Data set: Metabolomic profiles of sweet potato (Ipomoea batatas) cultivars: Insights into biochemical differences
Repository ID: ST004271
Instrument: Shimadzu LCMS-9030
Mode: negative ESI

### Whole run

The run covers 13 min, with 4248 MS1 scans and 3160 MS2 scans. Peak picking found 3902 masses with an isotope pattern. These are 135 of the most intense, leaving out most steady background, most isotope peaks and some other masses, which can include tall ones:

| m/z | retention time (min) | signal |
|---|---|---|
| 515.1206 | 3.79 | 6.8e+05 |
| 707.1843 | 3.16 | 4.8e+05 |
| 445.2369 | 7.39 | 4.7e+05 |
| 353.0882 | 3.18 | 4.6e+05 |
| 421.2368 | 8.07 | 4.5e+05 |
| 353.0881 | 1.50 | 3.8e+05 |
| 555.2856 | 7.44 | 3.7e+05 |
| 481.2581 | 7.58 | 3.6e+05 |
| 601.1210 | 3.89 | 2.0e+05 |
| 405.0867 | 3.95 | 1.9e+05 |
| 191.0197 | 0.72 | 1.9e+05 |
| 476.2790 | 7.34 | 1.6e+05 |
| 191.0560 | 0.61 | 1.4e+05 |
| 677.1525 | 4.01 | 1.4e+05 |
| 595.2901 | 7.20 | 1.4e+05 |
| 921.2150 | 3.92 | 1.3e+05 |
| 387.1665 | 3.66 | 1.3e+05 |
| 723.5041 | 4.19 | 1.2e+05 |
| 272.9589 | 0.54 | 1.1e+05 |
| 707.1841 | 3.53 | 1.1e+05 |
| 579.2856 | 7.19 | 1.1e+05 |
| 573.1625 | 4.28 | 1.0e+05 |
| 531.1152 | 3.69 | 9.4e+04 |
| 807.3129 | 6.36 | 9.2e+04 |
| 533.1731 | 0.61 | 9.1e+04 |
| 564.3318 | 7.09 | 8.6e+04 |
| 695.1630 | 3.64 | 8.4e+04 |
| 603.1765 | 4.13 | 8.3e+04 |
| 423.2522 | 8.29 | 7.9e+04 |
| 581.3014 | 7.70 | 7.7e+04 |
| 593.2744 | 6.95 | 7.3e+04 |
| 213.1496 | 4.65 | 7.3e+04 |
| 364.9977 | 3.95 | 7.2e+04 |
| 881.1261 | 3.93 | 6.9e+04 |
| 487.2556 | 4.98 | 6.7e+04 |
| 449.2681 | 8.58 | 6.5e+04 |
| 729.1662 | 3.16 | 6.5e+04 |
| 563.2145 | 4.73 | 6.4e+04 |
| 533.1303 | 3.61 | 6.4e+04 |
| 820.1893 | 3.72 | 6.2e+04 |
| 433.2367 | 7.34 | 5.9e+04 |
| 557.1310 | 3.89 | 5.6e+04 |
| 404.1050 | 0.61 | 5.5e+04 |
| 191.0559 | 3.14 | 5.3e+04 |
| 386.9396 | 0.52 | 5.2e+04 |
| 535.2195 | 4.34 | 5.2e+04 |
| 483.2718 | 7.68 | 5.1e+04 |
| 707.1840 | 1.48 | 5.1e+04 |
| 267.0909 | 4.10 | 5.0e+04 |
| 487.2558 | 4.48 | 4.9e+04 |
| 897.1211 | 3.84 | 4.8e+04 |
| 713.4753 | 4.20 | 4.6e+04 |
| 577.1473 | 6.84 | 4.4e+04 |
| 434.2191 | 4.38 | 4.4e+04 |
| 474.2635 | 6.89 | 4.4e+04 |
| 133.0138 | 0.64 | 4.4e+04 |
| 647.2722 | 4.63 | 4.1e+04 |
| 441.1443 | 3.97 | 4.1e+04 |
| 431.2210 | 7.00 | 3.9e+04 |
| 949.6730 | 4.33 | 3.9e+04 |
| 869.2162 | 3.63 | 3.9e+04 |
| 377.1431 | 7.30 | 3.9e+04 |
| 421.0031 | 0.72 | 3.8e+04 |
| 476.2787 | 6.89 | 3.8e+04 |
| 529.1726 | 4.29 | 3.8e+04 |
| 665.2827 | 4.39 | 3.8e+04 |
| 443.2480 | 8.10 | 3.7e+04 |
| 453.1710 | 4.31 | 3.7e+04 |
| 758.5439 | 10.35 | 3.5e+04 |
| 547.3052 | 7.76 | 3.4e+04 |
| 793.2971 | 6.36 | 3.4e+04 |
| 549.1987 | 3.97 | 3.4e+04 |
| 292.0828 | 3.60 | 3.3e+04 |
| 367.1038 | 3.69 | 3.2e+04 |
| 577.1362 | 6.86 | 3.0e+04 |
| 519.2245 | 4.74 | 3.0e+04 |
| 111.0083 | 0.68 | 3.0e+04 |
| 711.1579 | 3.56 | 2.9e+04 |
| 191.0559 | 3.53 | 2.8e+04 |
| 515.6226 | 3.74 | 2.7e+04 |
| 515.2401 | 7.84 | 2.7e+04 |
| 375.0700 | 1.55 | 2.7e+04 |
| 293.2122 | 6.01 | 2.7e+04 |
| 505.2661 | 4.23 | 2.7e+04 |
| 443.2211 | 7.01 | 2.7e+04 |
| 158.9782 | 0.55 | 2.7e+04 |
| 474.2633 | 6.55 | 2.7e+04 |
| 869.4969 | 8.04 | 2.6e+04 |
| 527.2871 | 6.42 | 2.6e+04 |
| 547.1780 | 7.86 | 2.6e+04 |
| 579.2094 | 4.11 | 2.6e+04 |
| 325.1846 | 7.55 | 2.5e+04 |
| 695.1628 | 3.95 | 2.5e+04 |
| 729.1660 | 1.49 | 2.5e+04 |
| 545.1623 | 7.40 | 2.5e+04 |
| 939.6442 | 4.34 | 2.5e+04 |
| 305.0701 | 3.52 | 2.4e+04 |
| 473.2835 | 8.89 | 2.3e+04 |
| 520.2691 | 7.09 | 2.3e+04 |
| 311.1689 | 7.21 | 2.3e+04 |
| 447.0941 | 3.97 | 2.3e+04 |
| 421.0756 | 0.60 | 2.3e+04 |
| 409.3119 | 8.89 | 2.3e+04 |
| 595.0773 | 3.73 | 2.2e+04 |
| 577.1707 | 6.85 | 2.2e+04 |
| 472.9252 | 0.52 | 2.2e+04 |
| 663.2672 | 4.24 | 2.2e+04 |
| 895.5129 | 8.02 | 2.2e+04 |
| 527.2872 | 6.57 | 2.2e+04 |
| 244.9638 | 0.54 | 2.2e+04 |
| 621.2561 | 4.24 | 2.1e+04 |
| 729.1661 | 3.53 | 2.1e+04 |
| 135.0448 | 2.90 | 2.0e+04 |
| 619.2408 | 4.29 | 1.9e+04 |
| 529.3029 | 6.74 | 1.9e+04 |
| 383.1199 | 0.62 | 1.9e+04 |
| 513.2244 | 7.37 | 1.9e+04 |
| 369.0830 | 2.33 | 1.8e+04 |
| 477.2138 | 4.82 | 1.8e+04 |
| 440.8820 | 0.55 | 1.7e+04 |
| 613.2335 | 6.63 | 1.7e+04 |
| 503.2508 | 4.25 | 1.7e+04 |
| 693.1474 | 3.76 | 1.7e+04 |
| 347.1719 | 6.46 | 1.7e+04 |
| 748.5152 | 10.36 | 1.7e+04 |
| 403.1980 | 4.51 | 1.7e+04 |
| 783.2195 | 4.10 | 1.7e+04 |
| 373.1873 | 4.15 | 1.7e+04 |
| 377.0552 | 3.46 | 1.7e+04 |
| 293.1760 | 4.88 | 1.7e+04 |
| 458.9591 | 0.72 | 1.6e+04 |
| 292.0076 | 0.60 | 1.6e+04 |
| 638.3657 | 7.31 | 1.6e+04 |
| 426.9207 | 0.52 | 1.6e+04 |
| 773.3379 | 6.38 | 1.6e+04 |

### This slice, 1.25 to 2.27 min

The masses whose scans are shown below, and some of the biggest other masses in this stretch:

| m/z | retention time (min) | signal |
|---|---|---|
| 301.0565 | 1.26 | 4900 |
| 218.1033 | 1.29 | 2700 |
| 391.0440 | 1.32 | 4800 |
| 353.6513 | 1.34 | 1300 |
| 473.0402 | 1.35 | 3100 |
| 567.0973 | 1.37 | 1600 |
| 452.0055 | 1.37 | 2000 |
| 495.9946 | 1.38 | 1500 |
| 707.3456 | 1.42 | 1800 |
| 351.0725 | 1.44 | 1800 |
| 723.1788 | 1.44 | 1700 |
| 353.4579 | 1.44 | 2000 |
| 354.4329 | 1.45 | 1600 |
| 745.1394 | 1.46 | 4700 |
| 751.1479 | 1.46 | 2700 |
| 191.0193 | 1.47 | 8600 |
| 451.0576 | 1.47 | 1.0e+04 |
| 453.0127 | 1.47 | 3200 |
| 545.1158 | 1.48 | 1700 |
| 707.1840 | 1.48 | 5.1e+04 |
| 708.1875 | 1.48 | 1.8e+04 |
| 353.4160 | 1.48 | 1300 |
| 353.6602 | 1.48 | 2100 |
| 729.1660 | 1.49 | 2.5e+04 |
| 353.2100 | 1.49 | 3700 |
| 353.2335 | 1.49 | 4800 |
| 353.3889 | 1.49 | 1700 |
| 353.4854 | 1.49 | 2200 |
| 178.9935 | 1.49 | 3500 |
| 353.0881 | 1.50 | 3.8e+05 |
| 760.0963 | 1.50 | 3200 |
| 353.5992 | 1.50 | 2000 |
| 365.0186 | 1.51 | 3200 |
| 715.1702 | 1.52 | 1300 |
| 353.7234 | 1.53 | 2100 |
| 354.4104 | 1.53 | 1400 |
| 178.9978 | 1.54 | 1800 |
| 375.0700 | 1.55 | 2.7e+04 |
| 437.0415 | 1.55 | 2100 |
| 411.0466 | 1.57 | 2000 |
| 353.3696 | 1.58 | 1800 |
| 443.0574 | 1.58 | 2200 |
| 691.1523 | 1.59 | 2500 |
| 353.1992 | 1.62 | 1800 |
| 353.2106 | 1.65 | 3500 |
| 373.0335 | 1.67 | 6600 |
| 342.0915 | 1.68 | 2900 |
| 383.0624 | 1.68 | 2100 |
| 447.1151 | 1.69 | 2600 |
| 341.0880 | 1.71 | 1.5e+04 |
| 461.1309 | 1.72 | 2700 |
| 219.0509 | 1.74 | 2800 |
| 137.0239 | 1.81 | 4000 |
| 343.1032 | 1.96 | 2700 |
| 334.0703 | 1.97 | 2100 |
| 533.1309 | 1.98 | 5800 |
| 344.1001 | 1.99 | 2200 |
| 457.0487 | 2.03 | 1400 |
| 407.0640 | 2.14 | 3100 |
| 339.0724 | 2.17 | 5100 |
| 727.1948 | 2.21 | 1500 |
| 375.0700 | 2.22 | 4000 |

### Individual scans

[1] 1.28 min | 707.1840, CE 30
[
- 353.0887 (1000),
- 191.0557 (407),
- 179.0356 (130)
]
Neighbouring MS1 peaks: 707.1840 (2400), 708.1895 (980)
The ion is C32H35O18-. Estimated probability 1.00.
Assigned peaks:
179.0356: C9H7O4-
191.0557: C7H11O6-
353.0887: C16H17O9-

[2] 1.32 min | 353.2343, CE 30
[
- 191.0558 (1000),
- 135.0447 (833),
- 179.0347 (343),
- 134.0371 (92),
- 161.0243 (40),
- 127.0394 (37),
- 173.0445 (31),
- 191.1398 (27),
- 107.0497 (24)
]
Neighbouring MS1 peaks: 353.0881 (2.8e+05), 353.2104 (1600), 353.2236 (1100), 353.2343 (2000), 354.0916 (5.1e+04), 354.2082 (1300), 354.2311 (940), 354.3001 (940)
The ion is C20H33O5-. Estimated probability 0.94. The spectrum may be mixed.
Possible structures for C20H34O5 [M-H]- (probability):
16% CC1CCC2(CO)C(C(=O)O)=CCCC2C1(C)CCC(CO)CCO
84% none of these
Assigned peaks:
135.0447: C8H7O2-
161.0243: C9H5O3-
179.0347: C9H7O4-

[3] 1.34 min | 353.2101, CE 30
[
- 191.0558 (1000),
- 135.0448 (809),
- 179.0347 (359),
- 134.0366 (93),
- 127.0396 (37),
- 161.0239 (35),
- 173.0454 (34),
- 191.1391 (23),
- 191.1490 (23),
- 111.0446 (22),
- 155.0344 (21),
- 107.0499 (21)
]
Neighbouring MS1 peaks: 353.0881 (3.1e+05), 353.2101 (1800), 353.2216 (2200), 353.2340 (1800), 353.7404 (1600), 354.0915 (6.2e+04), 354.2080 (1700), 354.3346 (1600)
Tentative formulas, best first: C16H34O6P- 0.89. If right, neutral C16H35O6P, [M-H]-. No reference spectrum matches. The spectrum may be mixed.

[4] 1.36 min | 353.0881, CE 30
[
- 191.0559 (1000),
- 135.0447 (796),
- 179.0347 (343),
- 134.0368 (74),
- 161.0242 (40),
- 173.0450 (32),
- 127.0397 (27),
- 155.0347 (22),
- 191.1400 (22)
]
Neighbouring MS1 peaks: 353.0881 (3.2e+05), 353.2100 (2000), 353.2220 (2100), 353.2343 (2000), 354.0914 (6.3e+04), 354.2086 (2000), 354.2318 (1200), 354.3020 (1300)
Putatively Chlorogenic Acid (C16H18O9, [M-H]-): O=C(C=Cc1ccc(O)c(O)c1)OC1CC(O)(C(=O)O)CC(O)C1O.
Assigned peaks:
127.0397: C6H7O3-
135.0447: C8H7O2- (*C=Cc1ccc(O)c(O)c1)
155.0347: C7H7O4- (C9H10O5 lost)
161.0242: C9H5O3- (*C(=O)C=Cc1ccc(O)c(O)c1)
173.0450: C7H9O5- (*C1CC(O)(C(=O)O)CC(O)C1O)
179.0347: C9H7O4- caffeate
191.0559: C7H11O6- quinate

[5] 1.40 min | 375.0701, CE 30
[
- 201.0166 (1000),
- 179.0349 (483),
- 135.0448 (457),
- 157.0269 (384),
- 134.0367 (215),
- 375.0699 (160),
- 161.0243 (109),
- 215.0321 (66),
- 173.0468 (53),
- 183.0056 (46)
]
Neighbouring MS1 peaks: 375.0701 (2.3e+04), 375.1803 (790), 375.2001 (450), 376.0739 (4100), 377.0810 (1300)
Appears at about the same time as scan 4, and the two masses fit one molecule, C16H18O9, as [M-H]- there and [M+Na-2H]- here. Likely Chlorogenic Acid, O=C(C=Cc1ccc(O)c(O)c1)OC1CC(O)(C(=O)O)CC(O)C1O (C16H18O9, [M+Na-2H]-). Estimated probability 0.80. Class: Cinnamic acids and derivatives. Another ion of the same compound would help confirm this.
Assigned peaks:
134.0367: C8H6O2-•
135.0448: C8H7O2- (*C=Cc1ccc(O)c(O)c1)
157.0269: C8H6NaO2-
161.0243: C9H5O3- (*C(=O)C=Cc1ccc(O)c(O)c1)
179.0349: C9H7O4- caffeate
201.0166: C9H6NaO4- (C7H10O5 lost)
215.0321: C10H8NaO4- (C6H8O5 lost)
375.0699: C16H16NaO9- (precursor)

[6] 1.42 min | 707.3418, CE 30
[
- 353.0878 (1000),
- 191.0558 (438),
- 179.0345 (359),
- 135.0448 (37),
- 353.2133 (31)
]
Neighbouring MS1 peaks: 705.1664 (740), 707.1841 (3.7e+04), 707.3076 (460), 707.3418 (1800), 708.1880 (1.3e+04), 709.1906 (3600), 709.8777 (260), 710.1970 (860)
Tentative formulas, best first: C35H51N2O13- 0.09; C40H51O11- 0.08. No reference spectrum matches. The spectrum may be mixed.

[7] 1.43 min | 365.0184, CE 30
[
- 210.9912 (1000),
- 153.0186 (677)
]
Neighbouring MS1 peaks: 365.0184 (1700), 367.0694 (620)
The ion is C12H13O11S-. Estimated probability 0.92.
Assigned peaks:
153.0186: C7H5O4-
210.9912: C5H7O7S- (C7H6O4 lost)

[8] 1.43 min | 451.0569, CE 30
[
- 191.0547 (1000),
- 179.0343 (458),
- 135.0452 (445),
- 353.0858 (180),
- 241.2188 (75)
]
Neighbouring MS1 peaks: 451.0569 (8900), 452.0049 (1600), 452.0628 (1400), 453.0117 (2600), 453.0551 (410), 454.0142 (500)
Tentative formulas, best first: C17H15N4O9S- 0.28. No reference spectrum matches.

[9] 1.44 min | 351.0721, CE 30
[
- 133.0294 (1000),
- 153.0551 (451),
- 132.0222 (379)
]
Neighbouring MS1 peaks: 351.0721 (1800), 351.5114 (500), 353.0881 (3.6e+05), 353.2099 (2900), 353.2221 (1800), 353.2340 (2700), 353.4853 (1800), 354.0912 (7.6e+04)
Ion formula probably C16H15O9-. Estimated probability 0.88.
Possible structures for C16H16O9 [M-H]- (probability):
28% Chlorogenoquinone (Not validated), O=C(C=CC1=CC(=O)C(=O)C=C1)OC1CC(O)(C(=O)O)CC(O)C1O
72% none of these
Assigned peaks:
133.0294: C8H5O2-
153.0551: C8H9O3- (C8H6O6 lost)

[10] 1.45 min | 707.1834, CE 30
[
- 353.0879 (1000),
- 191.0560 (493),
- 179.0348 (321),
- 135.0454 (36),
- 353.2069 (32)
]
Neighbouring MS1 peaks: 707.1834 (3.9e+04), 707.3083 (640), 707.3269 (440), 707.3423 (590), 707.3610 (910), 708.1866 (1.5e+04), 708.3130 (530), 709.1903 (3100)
Elutes with scan 4, and the two masses fit one molecule, C16H18O9, as [M-H]- there and [2M-H]- here. That would make the ion C32H35O18-.
Assigned peaks:
179.0348: C9H7O4-
191.0560: C7H11O6-
353.0879: C16H17O9-

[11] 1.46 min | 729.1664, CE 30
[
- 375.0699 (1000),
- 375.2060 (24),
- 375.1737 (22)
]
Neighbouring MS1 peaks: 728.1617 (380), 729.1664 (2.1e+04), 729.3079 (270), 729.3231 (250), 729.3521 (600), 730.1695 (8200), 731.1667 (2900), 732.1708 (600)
Comes out with scan 4, and the two masses fit one molecule, C16H18O9, as [M-H]- there and [2M+Na-2H]- here. So this ion is probably C32H34NaO18-.

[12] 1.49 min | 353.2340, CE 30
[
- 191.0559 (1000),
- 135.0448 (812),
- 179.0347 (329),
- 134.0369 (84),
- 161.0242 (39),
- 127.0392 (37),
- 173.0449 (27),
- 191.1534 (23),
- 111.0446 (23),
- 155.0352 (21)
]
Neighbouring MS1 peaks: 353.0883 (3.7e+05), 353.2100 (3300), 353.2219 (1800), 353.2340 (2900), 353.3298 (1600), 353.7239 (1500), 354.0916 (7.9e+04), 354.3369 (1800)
The ion is C20H33O5-. Estimated probability 0.94. The spectrum may be mixed.
Possible structures for C20H34O5 [M-H]- (probability):
16% CC1CCC2(CO)C(C(=O)O)=CCCC2C1(C)CCC(CO)CCO
84% none of these
Assigned peaks:
135.0448: C8H7O2-
179.0347: C9H7O4-

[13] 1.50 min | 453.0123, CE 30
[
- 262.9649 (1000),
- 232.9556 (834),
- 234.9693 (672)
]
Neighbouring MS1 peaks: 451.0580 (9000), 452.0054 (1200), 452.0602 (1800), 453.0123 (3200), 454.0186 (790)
Reads as inorganic or metal-containing ion. This scan alone may not settle the call. Estimated probability 0.78.

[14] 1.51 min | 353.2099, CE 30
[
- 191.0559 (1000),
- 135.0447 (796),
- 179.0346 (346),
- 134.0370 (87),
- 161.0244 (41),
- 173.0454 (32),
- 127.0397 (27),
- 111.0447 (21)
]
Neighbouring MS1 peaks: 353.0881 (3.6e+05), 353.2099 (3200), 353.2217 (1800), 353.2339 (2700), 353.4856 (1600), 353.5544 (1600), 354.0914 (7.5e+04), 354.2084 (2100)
Tentative formulas, best first: C16H34O6P- 0.88. If right, neutral C16H35O6P, [M-H]-. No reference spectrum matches. The spectrum may be mixed.

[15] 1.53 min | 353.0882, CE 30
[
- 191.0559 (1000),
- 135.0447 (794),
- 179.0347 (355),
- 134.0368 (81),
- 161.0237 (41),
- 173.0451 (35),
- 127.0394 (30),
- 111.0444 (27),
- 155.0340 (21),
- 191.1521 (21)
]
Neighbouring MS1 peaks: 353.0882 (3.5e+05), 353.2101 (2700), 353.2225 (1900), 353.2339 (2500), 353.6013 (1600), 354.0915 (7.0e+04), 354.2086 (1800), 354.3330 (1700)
The ion is C16H17O9-. May be an in-source fragment. Estimated probability 1.00.
Assigned peaks:
135.0447: C8H7O2-
161.0237: C9H5O3- (C7H12O6 lost)
179.0347: C9H7O4- (C7H10O5 lost)
191.0559: C7H11O6- (C9H6O3 lost)

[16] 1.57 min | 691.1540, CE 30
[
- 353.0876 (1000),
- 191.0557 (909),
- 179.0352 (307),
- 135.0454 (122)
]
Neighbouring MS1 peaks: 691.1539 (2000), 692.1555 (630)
Ion C31H31O18-, likely [M-H]- of C31H32O18; structure open. Estimated probability 0.72. Class: Organooxygen compounds.
Assigned peaks:
135.0454: C8H7O2-
179.0352: C9H7O4-
191.0557: C7H11O6-
353.0876: C16H17O9-

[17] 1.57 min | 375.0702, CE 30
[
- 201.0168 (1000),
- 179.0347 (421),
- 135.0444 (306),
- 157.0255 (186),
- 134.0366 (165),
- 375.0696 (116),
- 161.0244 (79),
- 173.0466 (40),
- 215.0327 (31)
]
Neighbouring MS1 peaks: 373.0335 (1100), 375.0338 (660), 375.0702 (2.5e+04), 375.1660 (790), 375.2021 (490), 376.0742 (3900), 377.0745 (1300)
This mass peaks at the same time as that of scan 4, and together they fit one molecule, C16H18O9, as [M-H]- there and [M+Na-2H]- here. [M+Na-2H]- of C16H18O9; probably Chlorogenic Acid, O=C(C=Cc1ccc(O)c(O)c1)OC1CC(O)(C(=O)O)CC(O)C1O or a near isomer. Estimated probability 0.78. Class: Cinnamic acids and derivatives. Another ion of the same compound would help confirm this.
Assigned peaks:
134.0366: C8H6O2-•
135.0444: C8H7O2-
161.0244: C9H5O3-
179.0347: C9H7O4- (C7H9NaO5 lost)
201.0168: C9H6NaO4- (C7H10O5 lost)
375.0696: C16H16NaO9- (precursor)

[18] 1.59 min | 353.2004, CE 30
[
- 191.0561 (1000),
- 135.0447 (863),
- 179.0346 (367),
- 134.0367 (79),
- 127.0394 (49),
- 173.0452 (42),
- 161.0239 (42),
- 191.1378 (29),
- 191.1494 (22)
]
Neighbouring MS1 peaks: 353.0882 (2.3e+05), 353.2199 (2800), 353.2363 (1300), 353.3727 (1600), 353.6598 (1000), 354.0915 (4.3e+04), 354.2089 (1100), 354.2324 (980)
Tentative formulas, best first: C16H33O6S- 0.86. If right, neutral C16H34O6S, [M-H]-. If C16H33O6S-: assigned product ions: 191.0561 C7H11O6-, 173.0452 C7H9O5-, 135.0447 C8H7O2-, 127.0394 C6H7O3-. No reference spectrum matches. The spectrum may be mixed.

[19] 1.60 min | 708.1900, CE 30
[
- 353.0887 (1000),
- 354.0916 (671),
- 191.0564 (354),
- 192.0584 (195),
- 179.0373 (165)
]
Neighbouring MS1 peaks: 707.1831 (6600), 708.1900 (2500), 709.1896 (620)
The ion is C32H35O18-. The selected precursor is its M+1 isotope peak. Estimated probability 0.93.

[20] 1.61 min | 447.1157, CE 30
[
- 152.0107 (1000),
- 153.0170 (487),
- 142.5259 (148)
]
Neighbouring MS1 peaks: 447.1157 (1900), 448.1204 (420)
Ion C18H23O13-, likely [M-H]- of C18H24O13; structure open. Estimated probability 0.72.
Assigned peaks:
152.0107: C7H4O4-•

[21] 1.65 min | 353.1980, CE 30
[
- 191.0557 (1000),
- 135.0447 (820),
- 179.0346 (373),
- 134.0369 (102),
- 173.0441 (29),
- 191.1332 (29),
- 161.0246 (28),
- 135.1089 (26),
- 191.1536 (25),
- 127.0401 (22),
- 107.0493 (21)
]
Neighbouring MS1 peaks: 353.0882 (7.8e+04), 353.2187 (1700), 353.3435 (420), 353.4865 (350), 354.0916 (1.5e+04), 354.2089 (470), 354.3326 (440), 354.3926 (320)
Tentative formulas, best first: C19H29O6- 0.90. If right, neutral C19H30O6, [M-H]-. If C19H29O6-: fragments: 191.0557 C7H11O6-, 179.0346 C9H7O4-, 135.0447 C8H7O2-. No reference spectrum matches. The spectrum may be mixed.

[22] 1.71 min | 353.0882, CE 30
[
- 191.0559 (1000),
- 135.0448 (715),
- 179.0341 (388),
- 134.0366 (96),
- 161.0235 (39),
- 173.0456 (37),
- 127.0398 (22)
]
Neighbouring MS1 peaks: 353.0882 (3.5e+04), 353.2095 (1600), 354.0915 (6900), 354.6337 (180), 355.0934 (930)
Level 2: Chlorogenic Acid | C16H18O9 | [M-H]- | C1(OC(=O)C=Cc2ccc(O)c(O)c2)CC(O)(C(=O)O)CC(O)C1O. Compound class: Organic oxygen compounds / Organooxygen compounds.
Assigned peaks:
135.0448: C8H7O2- (*C=Cc1ccc(O)c(O)c1)
161.0235: C9H5O3- (*C(=O)C=Cc1ccc(O)c(O)c1)
173.0456: C7H9O5- (*C1CC(O)(C(=O)O)CC(O)C1O)
179.0341: C9H7O4- caffeate
191.0559: C7H11O6- quinate

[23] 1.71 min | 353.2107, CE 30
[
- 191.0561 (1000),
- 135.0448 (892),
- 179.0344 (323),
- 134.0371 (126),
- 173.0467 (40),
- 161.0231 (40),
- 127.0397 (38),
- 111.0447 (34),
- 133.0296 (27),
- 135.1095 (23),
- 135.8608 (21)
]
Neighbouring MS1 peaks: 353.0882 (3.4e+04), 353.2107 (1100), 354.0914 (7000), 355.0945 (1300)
Tentative formulas, best first: C16H34O6P- 0.87. If right, neutral C16H35O6P, [M-H]-. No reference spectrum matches. The spectrum may be mixed.

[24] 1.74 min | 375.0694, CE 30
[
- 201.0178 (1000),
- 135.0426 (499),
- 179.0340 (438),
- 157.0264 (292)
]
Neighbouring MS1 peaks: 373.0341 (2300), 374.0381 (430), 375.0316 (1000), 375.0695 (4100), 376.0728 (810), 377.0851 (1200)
This mass peaks at the same time as that of scan 4, and the two masses fit one molecule, C16H18O9, as [M-H]- there and [M+Na-2H]- here. So this ion is probably C16H16NaO9-.
Assigned peaks:
135.0426: C6H8NaO2-
157.0264: C8H6NaO2-
179.0340: C9H7O4- (C7H9NaO5 lost)

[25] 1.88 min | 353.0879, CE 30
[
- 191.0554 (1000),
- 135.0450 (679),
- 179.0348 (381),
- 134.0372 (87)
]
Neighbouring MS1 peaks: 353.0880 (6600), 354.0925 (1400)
Likely Chlorogenic Acid, O=C(C=Cc1ccc(O)c(O)c1)OC1CC(O)(C(=O)O)CC(O)C1O (C16H18O9, [M-H]-). Estimated probability 0.86. Class: Cinnamic acids and derivatives.
Possible structures for C16H18O9 [M-H]- (probability):
86% Chlorogenic Acid, O=C(C=Cc1ccc(O)c(O)c1)OC1CC(O)(C(=O)O)CC(O)C1O
4% Cryptochlorogenic acid, O=C(C=Cc1ccc(O)c(O)c1)OC1C(O)CC(O)(C(=O)O)CC1O
10% none of these
Assigned peaks:
135.0450: C8H7O2- (*C=Cc1ccc(O)c(O)c1)
179.0348: C9H7O4- caffeate
191.0554: C7H11O6- quinate

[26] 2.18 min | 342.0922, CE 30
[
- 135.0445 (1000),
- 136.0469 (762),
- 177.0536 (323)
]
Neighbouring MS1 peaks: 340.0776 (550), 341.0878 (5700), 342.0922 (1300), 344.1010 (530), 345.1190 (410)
Ion formula probably C17H16N3O3S-. Estimated probability 0.56.
Assigned peaks:
135.0445: C8H7O2-
177.0536: C8H7N3O2-•

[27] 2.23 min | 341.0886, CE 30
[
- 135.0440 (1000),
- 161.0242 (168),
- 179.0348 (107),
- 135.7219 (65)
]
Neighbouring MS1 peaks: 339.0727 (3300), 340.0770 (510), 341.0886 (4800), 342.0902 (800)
Ion C15H17O9-, likely [M-H]- of C15H18O9; structure open. This scan alone may not settle the call. Estimated probability 0.85.
Possible structures for C15H18O9 [M-H]- (probability):
28% Caffeic acid hexoside, O=C(C=Cc1ccc(O)c(O)c1)OC1OC(CO)C(O)C(O)C1O
7% Caffeic acid 3-glucoside, O=C(O)C=Cc1ccc(O)c(OC2OC(CO)C(O)C(O)C2O)c1
3% O=C(O)C=Cc1cc(O)cc(OC2OC(CO)C(O)C(O)C2O)c1
3% Glucocaffeic acid, O=C(O)C=Cc1ccc(OC2OC(CO)C(O)C(O)C2O)c(O)c1
59% none of these
Assigned peaks:
135.0440: C8H7O2-
161.0242: C9H5O3- (C6H12O6 lost)
179.0348: C9H7O4- (C6H10O5 lost)

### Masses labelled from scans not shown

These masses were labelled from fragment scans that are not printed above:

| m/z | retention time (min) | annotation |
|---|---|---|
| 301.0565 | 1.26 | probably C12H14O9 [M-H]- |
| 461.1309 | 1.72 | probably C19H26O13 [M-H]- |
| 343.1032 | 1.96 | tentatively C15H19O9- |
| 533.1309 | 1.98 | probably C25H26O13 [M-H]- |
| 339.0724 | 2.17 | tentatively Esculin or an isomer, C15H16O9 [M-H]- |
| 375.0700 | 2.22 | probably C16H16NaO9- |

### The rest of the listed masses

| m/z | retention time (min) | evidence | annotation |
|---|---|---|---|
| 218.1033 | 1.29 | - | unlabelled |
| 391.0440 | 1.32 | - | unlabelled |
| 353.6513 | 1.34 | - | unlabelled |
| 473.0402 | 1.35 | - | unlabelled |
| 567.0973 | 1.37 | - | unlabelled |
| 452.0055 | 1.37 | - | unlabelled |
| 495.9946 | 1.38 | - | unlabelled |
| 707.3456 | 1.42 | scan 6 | unlabelled |
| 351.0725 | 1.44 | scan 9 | tentatively C16H15O9- |
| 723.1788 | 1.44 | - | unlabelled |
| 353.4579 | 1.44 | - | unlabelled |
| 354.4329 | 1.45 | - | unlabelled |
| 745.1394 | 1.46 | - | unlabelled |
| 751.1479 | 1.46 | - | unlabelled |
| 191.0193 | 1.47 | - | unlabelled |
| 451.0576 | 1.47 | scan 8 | unlabelled |
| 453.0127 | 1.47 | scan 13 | probably an inorganic or metal-containing ion |
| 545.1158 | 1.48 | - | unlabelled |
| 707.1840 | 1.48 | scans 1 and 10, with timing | probably [2M-H]- of the molecule that gives 353.0881 (putatively Chlorogenic Acid) |
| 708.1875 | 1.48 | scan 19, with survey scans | probably an isotope peak of 707.1840 |
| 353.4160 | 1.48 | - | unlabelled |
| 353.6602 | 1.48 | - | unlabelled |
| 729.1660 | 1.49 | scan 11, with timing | probably [2M+Na-2H]- of the molecule that gives 353.0881 (putatively Chlorogenic Acid) |
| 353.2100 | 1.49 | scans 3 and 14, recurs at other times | unlabelled (perhaps background, or a peak's tail) |
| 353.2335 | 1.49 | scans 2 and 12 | C20H33O5- (the spectrum may be mixed) |
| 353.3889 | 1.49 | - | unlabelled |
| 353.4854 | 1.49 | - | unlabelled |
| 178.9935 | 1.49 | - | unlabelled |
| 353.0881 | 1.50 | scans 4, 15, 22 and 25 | putatively Chlorogenic Acid, C16H18O9 [M-H]- |
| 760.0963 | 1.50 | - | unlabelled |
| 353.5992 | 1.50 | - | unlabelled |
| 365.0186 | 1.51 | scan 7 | C12H13O11S- |
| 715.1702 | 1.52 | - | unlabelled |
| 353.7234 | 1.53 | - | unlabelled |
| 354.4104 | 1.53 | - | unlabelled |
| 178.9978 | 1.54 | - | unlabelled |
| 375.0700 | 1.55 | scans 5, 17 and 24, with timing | probably [M+Na-2H]- of the molecule that gives 353.0881 (putatively Chlorogenic Acid) |
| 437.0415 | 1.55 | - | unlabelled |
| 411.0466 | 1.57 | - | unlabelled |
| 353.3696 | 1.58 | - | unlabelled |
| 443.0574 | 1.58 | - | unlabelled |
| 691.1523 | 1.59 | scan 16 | probably C31H32O18 [M-H]- |
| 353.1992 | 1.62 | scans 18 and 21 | unlabelled |
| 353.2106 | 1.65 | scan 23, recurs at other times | unlabelled (perhaps background, or a peak's tail) |
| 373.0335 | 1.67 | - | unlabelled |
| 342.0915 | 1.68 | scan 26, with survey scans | probably an isotope peak of 341.0880, and not the ion that its scan alone suggests |
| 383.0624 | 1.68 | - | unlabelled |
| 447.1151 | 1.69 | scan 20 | probably C18H24O13 [M-H]- |
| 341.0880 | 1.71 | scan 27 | probably C15H18O9 [M-H]- |
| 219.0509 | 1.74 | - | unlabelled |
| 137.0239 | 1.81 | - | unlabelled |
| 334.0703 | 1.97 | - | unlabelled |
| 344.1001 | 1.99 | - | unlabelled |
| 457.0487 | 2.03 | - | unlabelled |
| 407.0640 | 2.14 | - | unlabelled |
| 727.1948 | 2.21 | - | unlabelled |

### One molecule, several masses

- At 1.50 min, 4 masses probably come from one molecule, putatively Chlorogenic Acid (C16H18O9): 353.0881 [M-H]-, 375.0700 [M+Na-2H]-, 707.1840 [2M-H]- and 729.1660 [2M+Na-2H]-.